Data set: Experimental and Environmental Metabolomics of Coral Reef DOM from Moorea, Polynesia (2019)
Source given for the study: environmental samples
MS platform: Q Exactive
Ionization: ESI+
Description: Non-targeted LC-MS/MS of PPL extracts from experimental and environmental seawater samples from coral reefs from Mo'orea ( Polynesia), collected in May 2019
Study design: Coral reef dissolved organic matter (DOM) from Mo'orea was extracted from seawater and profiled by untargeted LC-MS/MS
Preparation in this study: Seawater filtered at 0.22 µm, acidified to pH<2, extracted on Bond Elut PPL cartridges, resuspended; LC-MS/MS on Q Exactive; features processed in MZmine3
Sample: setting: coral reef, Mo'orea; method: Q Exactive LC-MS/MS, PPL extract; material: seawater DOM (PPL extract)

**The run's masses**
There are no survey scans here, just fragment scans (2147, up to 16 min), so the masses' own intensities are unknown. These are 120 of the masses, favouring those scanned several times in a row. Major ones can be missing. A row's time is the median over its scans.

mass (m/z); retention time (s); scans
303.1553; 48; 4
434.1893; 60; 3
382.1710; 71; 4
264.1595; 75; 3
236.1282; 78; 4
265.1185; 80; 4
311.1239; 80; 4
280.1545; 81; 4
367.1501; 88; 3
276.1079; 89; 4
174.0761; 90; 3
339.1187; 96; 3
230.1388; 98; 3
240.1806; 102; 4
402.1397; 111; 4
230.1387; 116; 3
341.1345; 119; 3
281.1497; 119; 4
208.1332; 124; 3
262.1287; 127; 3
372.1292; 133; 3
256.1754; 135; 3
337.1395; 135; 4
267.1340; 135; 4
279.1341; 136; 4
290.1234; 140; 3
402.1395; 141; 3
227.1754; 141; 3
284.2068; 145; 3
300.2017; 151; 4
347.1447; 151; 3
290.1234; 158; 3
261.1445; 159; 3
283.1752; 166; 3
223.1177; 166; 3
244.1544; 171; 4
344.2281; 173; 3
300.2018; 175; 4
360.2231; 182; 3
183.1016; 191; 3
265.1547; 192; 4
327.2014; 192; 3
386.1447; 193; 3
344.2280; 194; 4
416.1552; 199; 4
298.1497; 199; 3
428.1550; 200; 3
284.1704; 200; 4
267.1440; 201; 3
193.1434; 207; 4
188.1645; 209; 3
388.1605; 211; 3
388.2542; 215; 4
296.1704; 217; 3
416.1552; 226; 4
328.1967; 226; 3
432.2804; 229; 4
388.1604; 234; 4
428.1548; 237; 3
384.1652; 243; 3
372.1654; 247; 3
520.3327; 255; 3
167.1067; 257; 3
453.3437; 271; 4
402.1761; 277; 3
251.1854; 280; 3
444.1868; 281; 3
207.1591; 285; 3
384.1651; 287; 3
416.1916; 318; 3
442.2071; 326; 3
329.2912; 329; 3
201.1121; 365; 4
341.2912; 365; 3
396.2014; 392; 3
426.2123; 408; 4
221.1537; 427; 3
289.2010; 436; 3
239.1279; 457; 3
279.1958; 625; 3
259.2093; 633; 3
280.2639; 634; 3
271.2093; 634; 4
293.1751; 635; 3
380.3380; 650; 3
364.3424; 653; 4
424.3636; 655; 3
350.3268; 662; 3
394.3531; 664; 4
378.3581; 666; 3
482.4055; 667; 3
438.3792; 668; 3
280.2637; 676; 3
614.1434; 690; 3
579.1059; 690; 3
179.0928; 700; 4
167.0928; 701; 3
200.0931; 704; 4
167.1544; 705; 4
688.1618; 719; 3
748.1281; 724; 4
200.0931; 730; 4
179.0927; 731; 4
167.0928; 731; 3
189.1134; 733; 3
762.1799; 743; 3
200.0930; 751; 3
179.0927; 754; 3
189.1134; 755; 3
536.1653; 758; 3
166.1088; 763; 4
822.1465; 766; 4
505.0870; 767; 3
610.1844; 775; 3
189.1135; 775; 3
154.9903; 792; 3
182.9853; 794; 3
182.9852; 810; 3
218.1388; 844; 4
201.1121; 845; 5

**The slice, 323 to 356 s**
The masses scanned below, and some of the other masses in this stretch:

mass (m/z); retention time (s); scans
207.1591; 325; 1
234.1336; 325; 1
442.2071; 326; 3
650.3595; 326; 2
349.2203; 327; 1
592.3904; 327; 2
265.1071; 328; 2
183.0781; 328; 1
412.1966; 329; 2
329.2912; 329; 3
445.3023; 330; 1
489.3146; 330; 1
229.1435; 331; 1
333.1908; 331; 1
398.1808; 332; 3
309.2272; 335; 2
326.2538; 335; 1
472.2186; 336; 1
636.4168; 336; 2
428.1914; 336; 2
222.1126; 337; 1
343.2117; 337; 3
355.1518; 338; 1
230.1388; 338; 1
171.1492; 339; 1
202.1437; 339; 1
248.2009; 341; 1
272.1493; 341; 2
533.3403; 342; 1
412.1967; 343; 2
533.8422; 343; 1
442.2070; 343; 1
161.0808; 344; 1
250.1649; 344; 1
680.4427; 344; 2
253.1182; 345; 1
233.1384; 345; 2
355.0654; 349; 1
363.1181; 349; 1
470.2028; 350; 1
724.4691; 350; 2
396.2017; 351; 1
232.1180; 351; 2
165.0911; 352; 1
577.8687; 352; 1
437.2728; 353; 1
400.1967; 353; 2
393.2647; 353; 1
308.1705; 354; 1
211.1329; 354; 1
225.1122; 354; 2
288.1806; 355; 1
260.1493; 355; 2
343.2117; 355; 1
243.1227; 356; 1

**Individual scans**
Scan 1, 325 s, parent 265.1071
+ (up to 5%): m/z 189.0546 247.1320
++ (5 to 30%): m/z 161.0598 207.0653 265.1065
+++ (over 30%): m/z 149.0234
Composition C14H17O5+; not identified further.
Assigned peaks:
- 149.0234: C8H5O3+
- 161.0598: C10H9O2+
- 189.0546: C11H9O3+
- 207.0653: C11H11O4+
- 265.1065: C14H17O5+ precursor

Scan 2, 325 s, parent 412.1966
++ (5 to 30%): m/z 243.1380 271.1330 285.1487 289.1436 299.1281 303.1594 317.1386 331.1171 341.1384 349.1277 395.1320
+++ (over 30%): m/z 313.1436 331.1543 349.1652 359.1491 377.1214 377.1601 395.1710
Likely formula C20H26O8 ([M+NH4]+, ion C20H30NO8+).
Assigned peaks:
- 243.1380: C16H19O2+
- 271.1330: C17H19O3+
- 285.1487: C18H21O3+
- 289.1436: C17H21O4+
- 299.1281: C18H19O4+
- 303.1594: C18H23O4+
- 313.1436: C19H21O4+
- 317.1386: C18H21O5+
- 331.1171: C18H19O6+
- 331.1543: C19H23O5+
- 341.1384: C20H21O5+
- 349.1277: C18H21O7+
- 349.1652: C19H25O6+
- 359.1491: C20H23O6+
- 377.1601: C20H25O7+
- 395.1710: C20H27O8+

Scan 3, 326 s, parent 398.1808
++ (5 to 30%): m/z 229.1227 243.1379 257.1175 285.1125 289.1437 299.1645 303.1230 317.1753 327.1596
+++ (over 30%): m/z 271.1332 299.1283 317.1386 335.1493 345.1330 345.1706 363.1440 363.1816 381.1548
Likely formula C19H24O8 ([M+NH4]+, ion C19H28NO8+).
Assigned peaks:
- 229.1227: C15H17O2+
- 243.1379: C16H19O2+
- 257.1175: C16H17O3+
- 271.1332: C17H19O3+
- 285.1125: C17H17O4+
- 289.1437: C17H21O4+
- 299.1283: C18H19O4+
- 303.1230: C17H19O5+
- 317.1386: C18H21O5+
- 335.1493: C18H23O6+
- 345.1330: C19H21O6+
- 363.1440: C19H23O7+
- 381.1548: C19H25O8+

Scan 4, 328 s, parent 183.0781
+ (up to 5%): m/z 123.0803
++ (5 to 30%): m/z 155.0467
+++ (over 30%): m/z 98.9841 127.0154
C6H15O4P, seen as [M+H]+; assigned to Triethyl phosphate, CCOP(=O)(OCC)OCC. Likely class: Organic phosphoric acids and derivatives.
Possible structures for C6H15O4P [M+H]+ (probability):
- Triethyl phosphate, CCOP(=O)(OCC)OCC 0.98
- not listed 0.02
Assigned peaks:
- 98.9841: H4O4P+
- 127.0154: C2H8O4P+
- 155.0467: C4H12O4P+

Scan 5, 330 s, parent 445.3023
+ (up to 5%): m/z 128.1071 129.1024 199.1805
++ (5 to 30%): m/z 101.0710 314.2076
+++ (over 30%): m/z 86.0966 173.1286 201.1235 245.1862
Likely formula C21H40N4O6 ([M+H]+, ion C21H41N4O6+).
Assigned peaks:
- 86.0966: C5H12N+
- 101.0710: C4H9N2O+
- 128.1071: C7H14NO+
- 173.1286: C8H17N2O2+
- 201.1235: C9H17N2O3+
- 245.1862: C12H25N2O3+
- 314.2076: C15H28N3O4+

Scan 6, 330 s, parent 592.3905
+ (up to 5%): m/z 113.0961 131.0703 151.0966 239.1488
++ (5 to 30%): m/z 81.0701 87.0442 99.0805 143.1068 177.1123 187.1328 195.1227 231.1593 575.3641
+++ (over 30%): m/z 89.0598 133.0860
Likely formula C26H54O13 ([M+NH4]+, ion C26H58NO13+). Likely class: Organooxygen compounds.
Assigned peaks:
- 81.0701: C6H9+
- 87.0442: C4H7O2+
- 89.0598: C4H9O2+
- 99.0805: C6H11O+
- 131.0703: C6H11O3+
- 133.0860: C6H13O3+
- 143.1068: C8H15O2+
- 151.0966: C6H15O4+
- 177.1123: C8H17O4+
- 187.1328: C10H19O3+
- 195.1227: C8H19O5+
- 231.1593: C12H23O4+
- 575.3641: C26H55O13+

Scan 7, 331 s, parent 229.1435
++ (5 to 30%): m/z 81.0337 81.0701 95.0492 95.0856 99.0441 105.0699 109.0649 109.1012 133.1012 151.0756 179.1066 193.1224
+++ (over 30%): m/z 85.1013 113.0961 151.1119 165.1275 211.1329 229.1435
Composition C12H21O4+; not identified further. May be an in-source fragment.
Assigned peaks:
- 81.0337: C5H5O+
- 81.0701: C6H9+
- 85.1013: C6H13+
- 95.0492: C6H7O+
- 95.0856: C7H11+
- 99.0441: C5H7O2+
- 105.0699: C8H9+
- 109.0649: C7H9O+
- 109.1012: C8H13+
- 113.0961: C7H13O+
- 133.1012: C10H13+
- 151.0756: C9H11O2+
- 151.1119: C10H15O+
- 165.1275: C11H17O+
- 179.1066: C11H15O2+
- 193.1224: C12H17O2+
- 211.1329: C12H19O3+
- 229.1435: C12H21O4+ precursor

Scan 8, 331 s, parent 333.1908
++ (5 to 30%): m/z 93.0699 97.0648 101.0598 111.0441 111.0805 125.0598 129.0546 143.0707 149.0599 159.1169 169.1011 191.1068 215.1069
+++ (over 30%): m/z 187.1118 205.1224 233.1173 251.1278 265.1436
Likely formula C16H28O7 ([M+H]+, ion C16H29O7+).
Assigned peaks:
- 93.0699: C7H9+
- 97.0648: C6H9O+
- 101.0598: C5H9O2+
- 111.0441: C6H7O2+
- 111.0805: C7H11O+
- 125.0598: C7H9O2+
- 129.0546: C6H9O3+
- 143.0707: C7H11O3+
- 149.0599: C9H9O2+
- 159.1169: C12H15+
- 169.1011: C13H13+
- 187.1118: C13H15O+
- 205.1224: C13H17O2+
- 215.1069: C14H15O2+
- 233.1173: C14H17O3+
- 251.1278: C14H19O4+
- 265.1436: C15H21O4+

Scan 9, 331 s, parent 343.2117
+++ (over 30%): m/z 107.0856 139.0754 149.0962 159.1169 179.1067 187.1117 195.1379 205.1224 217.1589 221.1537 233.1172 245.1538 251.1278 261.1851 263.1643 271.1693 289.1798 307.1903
Composition C18H31O6+; not identified further.
Assigned peaks:
- 107.0856: C8H11+
- 139.0754: C8H11O2+
- 149.0962: C10H13O+
- 159.1169: C12H15+
- 179.1067: C11H15O2+
- 187.1117: C13H15O+
- 195.1379: C12H19O2+
- 217.1589: C15H21O+
- 221.1537: C14H21O2+
- 245.1538: C16H21O2+
- 261.1851: C17H25O2+
- 263.1643: C16H23O3+
- 271.1693: C18H23O2+
- 289.1798: C18H25O3+
- 307.1903: C18H27O4+

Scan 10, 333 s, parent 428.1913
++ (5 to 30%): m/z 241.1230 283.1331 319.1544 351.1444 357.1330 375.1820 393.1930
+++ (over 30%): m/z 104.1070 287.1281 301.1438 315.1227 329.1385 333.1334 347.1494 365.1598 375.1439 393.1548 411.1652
Composition C20H30NO9+; not identified further.
Assigned peaks:
- 283.1331: C18H19O3+
- 287.1281: C17H19O4+
- 301.1438: C18H21O4+
- 315.1227: C18H19O5+
- 319.1544: C18H23O5+
- 329.1385: C19H21O5+
- 333.1334: C18H21O6+
- 347.1494: C19H23O6+
- 351.1444: C18H23O7+
- 357.1330: C20H21O6+
- 365.1598: C19H25O7+
- 375.1439: C20H23O7+
- 393.1548: C20H25O8+
- 411.1652: C20H27O9+

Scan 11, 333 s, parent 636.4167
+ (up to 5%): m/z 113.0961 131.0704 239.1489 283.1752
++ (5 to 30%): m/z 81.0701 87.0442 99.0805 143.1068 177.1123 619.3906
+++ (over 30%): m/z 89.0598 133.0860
Likely formula C28H58O14 ([M+NH4]+, ion C28H62NO14+).
Assigned peaks:
- 81.0701: C6H9+
- 87.0442: C4H7O2+
- 89.0598: C4H9O2+
- 99.0805: C6H11O+
- 131.0704: C6H11O3+
- 133.0860: C6H13O3+
- 143.1068: C8H15O2+
- 177.1123: C8H17O4+
- 619.3906: C28H59O14+

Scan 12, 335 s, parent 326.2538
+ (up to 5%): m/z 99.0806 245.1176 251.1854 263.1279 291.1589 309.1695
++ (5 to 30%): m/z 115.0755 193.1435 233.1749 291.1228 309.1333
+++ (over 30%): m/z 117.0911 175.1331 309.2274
Likely formula C15H32O6 ([M+NH4]+, ion C15H36NO6+). Likely class: Organooxygen compounds.
Assigned peaks:
- 99.0806: C6H11O+
- 115.0755: C6H11O2+
- 117.0911: C6H13O2+
- 175.1331: C9H19O3+
- 193.1435: C9H21O4+
- 233.1749: C12H25O4+
- 309.2274: C15H33O6+

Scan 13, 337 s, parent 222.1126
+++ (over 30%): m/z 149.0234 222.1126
Composition C12H16NO3+; not identified further. Likely class: Benzene and substituted derivatives.
Assigned peaks:
- 149.0234: C8H5O3+
- 222.1126: C12H16NO3+ precursor

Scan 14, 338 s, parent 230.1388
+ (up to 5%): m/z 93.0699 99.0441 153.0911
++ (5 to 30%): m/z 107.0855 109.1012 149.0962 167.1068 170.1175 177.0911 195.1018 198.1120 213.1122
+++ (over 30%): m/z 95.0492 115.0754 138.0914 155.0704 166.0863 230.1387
Composition C11H20NO4+; not identified further.
Assigned peaks:
- 93.0699: C7H9+
- 95.0492: C6H7O+
- 99.0441: C5H7O2+
- 107.0855: C8H11+
- 109.1012: C8H13+
- 115.0754: C6H11O2+
- 138.0914: C8H12NO+
- 149.0962: C10H13O+
- 153.0911: C9H13O2+
- 155.0704: C8H11O3+
- 166.0863: C9H12NO2+
- 167.1068: C10H15O2+
- 170.1175: C9H16NO2+
- 177.0911: C11H13O2+
- 195.1018: C11H15O3+
- 198.1120: C10H16NO3+
- 213.1122: C11H17O4+
- 230.1387: C11H20NO4+ precursor

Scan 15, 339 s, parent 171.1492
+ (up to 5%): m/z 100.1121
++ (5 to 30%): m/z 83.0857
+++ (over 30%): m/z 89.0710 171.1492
Likely formula C9H18N2O ([M+H]+, ion C9H19N2O+).
Possible structures for C9H18N2O [M+H]+ (probability):
- 2-amino-N-cyclohexylpropanamide, CC(N)C(=O)NC1CCCCC1 0.08
- 2-(methylamino)-N-(1-methylcyclopentyl)acetamide, CNCC(=O)NC1(C)CCCC1 0.04
- 1-Cyclohexyl-3-ethylurea, CCNC(=O)NC1CCCCC1 0.04
- not listed 0.84
Assigned peaks:
- 83.0857: C6H11+
- 89.0710: C3H9N2O+
- 171.1492: C9H19N2O+ precursor

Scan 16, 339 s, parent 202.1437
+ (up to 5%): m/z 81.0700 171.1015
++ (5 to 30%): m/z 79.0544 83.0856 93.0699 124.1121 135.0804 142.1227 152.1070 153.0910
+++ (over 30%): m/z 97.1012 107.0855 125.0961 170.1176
Composition C10H20NO3+; not identified further. Likely class: Fatty Acyls.
Assigned peaks:
- 79.0544: C6H7+
- 83.0856: C6H11+
- 93.0699: C7H9+
- 97.1012: C7H13+
- 107.0855: C8H11+
- 124.1121: C8H14N+
- 125.0961: C8H13O+
- 135.0804: C9H11O+
- 142.1227: C8H16NO+
- 152.1070: C9H14NO+
- 153.0910: C9H13O2+
- 170.1176: C9H16NO2+

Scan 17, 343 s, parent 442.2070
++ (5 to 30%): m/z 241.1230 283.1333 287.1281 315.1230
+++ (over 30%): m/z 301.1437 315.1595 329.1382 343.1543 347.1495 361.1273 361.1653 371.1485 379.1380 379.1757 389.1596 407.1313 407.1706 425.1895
Likely formula C21H28O9 ([M+NH4]+, ion C21H32NO9+).
Assigned peaks:
- 241.1230: C16H17O2+
- 283.1333: C18H19O3+
- 301.1437: C18H21O4+
- 315.1230: C18H19O5+
- 315.1595: C19H23O4+
- 329.1382: C19H21O5+
- 343.1543: C20H23O5+
- 347.1495: C19H23O6+
- 361.1273: C19H21O7+
- 361.1653: C20H25O6+
- 371.1485: C21H23O6+
- 379.1380: C19H23O8+
- 379.1757: C20H27O7+
- 389.1596: C21H25O7+
- 407.1706: C21H27O8+

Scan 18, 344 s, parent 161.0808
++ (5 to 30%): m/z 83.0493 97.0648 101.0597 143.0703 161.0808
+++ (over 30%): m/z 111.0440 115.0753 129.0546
Composition C7H13O4+; not identified further. May be an in-source fragment.
Assigned peaks:
- 83.0493: C5H7O+
- 97.0648: C6H9O+
- 101.0597: C5H9O2+
- 111.0440: C6H7O2+
- 115.0753: C6H11O2+
- 129.0546: C6H9O3+
- 143.0703: C7H11O3+
- 161.0808: C7H13O4+ precursor

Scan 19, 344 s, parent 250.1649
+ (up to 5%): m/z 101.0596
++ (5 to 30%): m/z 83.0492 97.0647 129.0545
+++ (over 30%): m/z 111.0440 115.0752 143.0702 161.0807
Likely formula C11H20O5 ([M+NH4]+, ion C11H24NO5+).
Possible structures for C11H20O5 [M+NH4]+ (probability):
- 7-(4-hydroxybutoxy)-7-oxoheptanoic acid, O=C(O)CCCCCC(=O)OCCCCO 0.11
- 6-O-(4-hydroxybutyl) 1-O-methyl hexanedioate, COC(=O)CCCCC(=O)OCCCCO 0.08
- not listed 0.81
Assigned peaks:
- 83.0492: C5H7O+
- 97.0647: C6H9O+
- 111.0440: C6H7O2+
- 115.0752: C6H11O2+
- 129.0545: C6H9O3+
- 161.0807: C7H13O4+

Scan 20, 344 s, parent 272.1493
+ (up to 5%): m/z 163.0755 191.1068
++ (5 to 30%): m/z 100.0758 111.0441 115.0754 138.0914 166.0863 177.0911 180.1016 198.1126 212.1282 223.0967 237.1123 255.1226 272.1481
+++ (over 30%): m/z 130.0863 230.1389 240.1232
Best ion formula, uncertain: C13H22NO5+.
Assigned peaks:
- 100.0758: C5H10NO+
- 111.0441: C6H7O2+
- 115.0754: C6H11O2+
- 130.0863: C6H12NO2+
- 138.0914: C8H12NO+
- 163.0755: C10H11O2+
- 166.0863: C9H12NO2+
- 177.0911: C11H13O2+
- 180.1016: C10H14NO2+
- 191.1068: C12H15O2+
- 198.1126: C10H16NO3+
- 212.1282: C11H18NO3+
- 223.0967: C12H15O4+
- 230.1389: C11H20NO4+
- 237.1123: C13H17O4+
- 240.1232: C12H18NO4+
- 255.1226: C13H19O5+
- 272.1481: C13H22NO5+ precursor

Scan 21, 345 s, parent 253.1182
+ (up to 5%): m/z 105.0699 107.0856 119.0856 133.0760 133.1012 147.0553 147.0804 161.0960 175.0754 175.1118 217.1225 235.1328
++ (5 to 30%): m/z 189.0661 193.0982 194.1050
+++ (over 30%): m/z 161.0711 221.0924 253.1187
Likely formula C12H16N2O4 ([M+H]+, ion C12H17N2O4+).
Possible structures for C12H16N2O4 [M+H]+ (probability):
- methyl 3-[5-(3-methoxy-3-oxopropyl)pyrazin-2-yl]propanoate, COC(=O)CCc1cnc(CCC(=O)OC)cn1 0.11
- not listed 0.89
Assigned peaks:
- 105.0699: C8H9+
- 107.0856: C8H11+
- 119.0856: C9H11+
- 133.0760: C8H9N2+
- 133.1012: C10H13+
- 147.0553: C8H7N2O+
- 147.0804: C10H11O+
- 161.0711: C9H9N2O+
- 161.0960: C11H13O+
- 175.0754: C11H11O2+
- 189.0661: C10H9N2O2+
- 193.0982: C10H13N2O2+
- 194.1050: C10H14N2O2+•
- 221.0924: C11H13N2O3+
- 253.1187: C12H17N2O4+ precursor

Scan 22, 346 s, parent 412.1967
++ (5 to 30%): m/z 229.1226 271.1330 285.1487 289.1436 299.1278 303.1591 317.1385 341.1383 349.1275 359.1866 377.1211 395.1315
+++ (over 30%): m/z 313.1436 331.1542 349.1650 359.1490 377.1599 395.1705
Likely formula C20H26O8 ([M+NH4]+, ion C20H30NO8+).
Assigned peaks:
- 229.1226: C15H17O2+
- 271.1330: C17H19O3+
- 285.1487: C18H21O3+
- 289.1436: C17H21O4+
- 299.1278: C18H19O4+
- 303.1591: C18H23O4+
- 313.1436: C19H21O4+
- 317.1385: C18H21O5+
- 331.1542: C19H23O5+
- 341.1383: C20H21O5+
- 349.1275: C18H21O7+
- 349.1650: C19H25O6+
- 359.1490: C20H23O6+
- 377.1599: C20H25O7+
- 395.1705: C20H27O8+

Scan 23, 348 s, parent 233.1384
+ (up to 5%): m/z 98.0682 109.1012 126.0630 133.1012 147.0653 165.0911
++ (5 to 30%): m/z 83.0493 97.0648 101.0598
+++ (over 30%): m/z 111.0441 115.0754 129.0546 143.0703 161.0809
Comes out with scan 19, and the two masses fit one molecule, C11H20O5, as [M+NH4]+ there and [M+H]+ here. The ion is then C11H21O5+.
Possible structures for C11H20O5 [M+H]+ (probability):
- 6-O-(4-hydroxybutyl) 1-O-methyl hexanedioate, COC(=O)CCCCC(=O)OCCCCO 0.15
- 7-(4-hydroxybutoxy)-7-oxoheptanoic acid, O=C(O)CCCCCC(=O)OCCCCO 0.15
- neopentyl glycol adipate, CC(C)(CO)COC(=O)CCCCC(=O)O 0.03
- not listed 0.67
Assigned peaks:
- 83.0493: C5H7O+
- 97.0648: C6H9O+
- 101.0598: C5H9O2+
- 111.0441: C6H7O2+
- 115.0754: C6H11O2+
- 129.0546: C6H9O3+
- 143.0703: C7H11O3+
- 161.0809: C7H13O4+

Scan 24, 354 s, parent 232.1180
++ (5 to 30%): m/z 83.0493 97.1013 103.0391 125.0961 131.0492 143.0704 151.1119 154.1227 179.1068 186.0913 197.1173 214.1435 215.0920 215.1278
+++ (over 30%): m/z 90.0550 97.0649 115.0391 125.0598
Composition C10H18NO5+; not identified further.
Assigned peaks:
- 83.0493: C5H7O+
- 97.0649: C6H9O+
- 97.1013: C7H13+
- 103.0391: C4H7O3+
- 115.0391: C5H7O3+
- 125.0598: C7H9O2+
- 125.0961: C8H13O+
- 131.0492: C9H7O+
- 143.0704: C7H11O3+
- 154.1227: C9H16NO+
- 215.0920: C10H15O5+

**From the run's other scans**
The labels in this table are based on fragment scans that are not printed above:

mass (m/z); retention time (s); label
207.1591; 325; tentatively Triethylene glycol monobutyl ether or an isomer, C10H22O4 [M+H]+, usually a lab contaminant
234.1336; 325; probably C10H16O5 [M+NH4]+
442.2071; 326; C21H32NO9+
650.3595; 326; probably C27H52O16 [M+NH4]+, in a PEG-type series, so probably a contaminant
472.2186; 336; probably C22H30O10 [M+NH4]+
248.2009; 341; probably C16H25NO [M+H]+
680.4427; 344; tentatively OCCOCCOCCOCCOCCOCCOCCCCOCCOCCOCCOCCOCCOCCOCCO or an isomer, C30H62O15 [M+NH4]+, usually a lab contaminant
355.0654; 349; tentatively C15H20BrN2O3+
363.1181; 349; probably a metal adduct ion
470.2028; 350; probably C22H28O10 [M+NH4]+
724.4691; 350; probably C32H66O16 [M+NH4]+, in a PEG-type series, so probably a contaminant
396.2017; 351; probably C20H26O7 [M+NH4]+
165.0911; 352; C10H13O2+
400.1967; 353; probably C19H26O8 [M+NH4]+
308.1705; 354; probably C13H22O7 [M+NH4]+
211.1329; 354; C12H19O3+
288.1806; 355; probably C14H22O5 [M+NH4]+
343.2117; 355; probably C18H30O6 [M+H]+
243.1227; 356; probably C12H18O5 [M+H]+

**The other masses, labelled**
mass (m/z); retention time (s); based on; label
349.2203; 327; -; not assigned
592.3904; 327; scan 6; probably C26H54O13 [M+NH4]+, in a PEG-type series, so probably a contaminant
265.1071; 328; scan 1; C14H17O5+
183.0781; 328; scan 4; Triethyl phosphate, C6H15O4P [M+H]+, usually a lab contaminant
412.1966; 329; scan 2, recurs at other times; probably C20H26O8 [M+NH4]+ (perhaps background, or a peak's tail)
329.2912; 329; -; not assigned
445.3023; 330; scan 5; probably C21H40N4O6 [M+H]+
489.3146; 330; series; likely a PEG-type polymer or detergent, in a series 44.026 Da apart in neutral mass
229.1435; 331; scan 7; C12H21O4+
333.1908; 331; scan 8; probably C16H28O7 [M+H]+
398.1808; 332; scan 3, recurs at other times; probably C19H24O8 [M+NH4]+ (perhaps background, or a peak's tail)
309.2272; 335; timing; probably [M+H]+ of the molecule that gives 326.2538 (C15H32O6)
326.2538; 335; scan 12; probably C15H32O6 [M+NH4]+
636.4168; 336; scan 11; probably C28H58O14 [M+NH4]+, in a PEG-type series, so probably a contaminant
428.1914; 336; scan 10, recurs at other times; C20H30NO9+ (perhaps background, or a peak's tail)
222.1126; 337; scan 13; C12H16NO3+
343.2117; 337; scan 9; C18H31O6+
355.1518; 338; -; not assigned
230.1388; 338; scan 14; C11H20NO4+
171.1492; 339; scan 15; probably C9H18N2O [M+H]+
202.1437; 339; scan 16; C10H20NO3+
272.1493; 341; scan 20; tentatively C13H22NO5+
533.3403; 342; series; likely a PEG-type polymer or detergent, in a series 44.026 Da apart in neutral mass
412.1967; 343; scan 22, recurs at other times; probably C20H26O8 [M+NH4]+ (perhaps background, or a peak's tail)
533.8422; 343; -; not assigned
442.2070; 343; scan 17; probably C21H28O9 [M+NH4]+
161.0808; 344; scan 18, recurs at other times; C7H13O4+ (perhaps background, or a peak's tail)
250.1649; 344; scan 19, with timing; probably [M+NH4]+ of the molecule that gives 233.1384 (C11H20O5)
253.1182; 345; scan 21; probably C12H16N2O4 [M+H]+
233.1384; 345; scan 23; probably C11H20O5 [M+H]+
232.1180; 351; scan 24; C10H18NO5+
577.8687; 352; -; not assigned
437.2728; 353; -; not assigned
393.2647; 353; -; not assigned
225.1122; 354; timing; probably [M+H-H2O]+ of the molecule that gives 243.1227 (C12H18O5)
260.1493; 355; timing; probably [M+NH4]+ of the molecule that gives 243.1227 (C12H18O5)

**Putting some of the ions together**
- At 335 s, 2 masses probably come from one molecule, C15H32O6: 326.2538 [M+NH4]+ and 309.2272 [M+H]+.
- At 345 s, 2 masses probably come from one molecule, C11H20O5: 233.1384 [M+H]+ and 250.1649 [M+NH4]+.
- At 356 s, 3 masses probably come from one molecule, C12H18O5: 243.1227 [M+H]+, 260.1493 [M+NH4]+ and 225.1122 [M+H-H2O]+.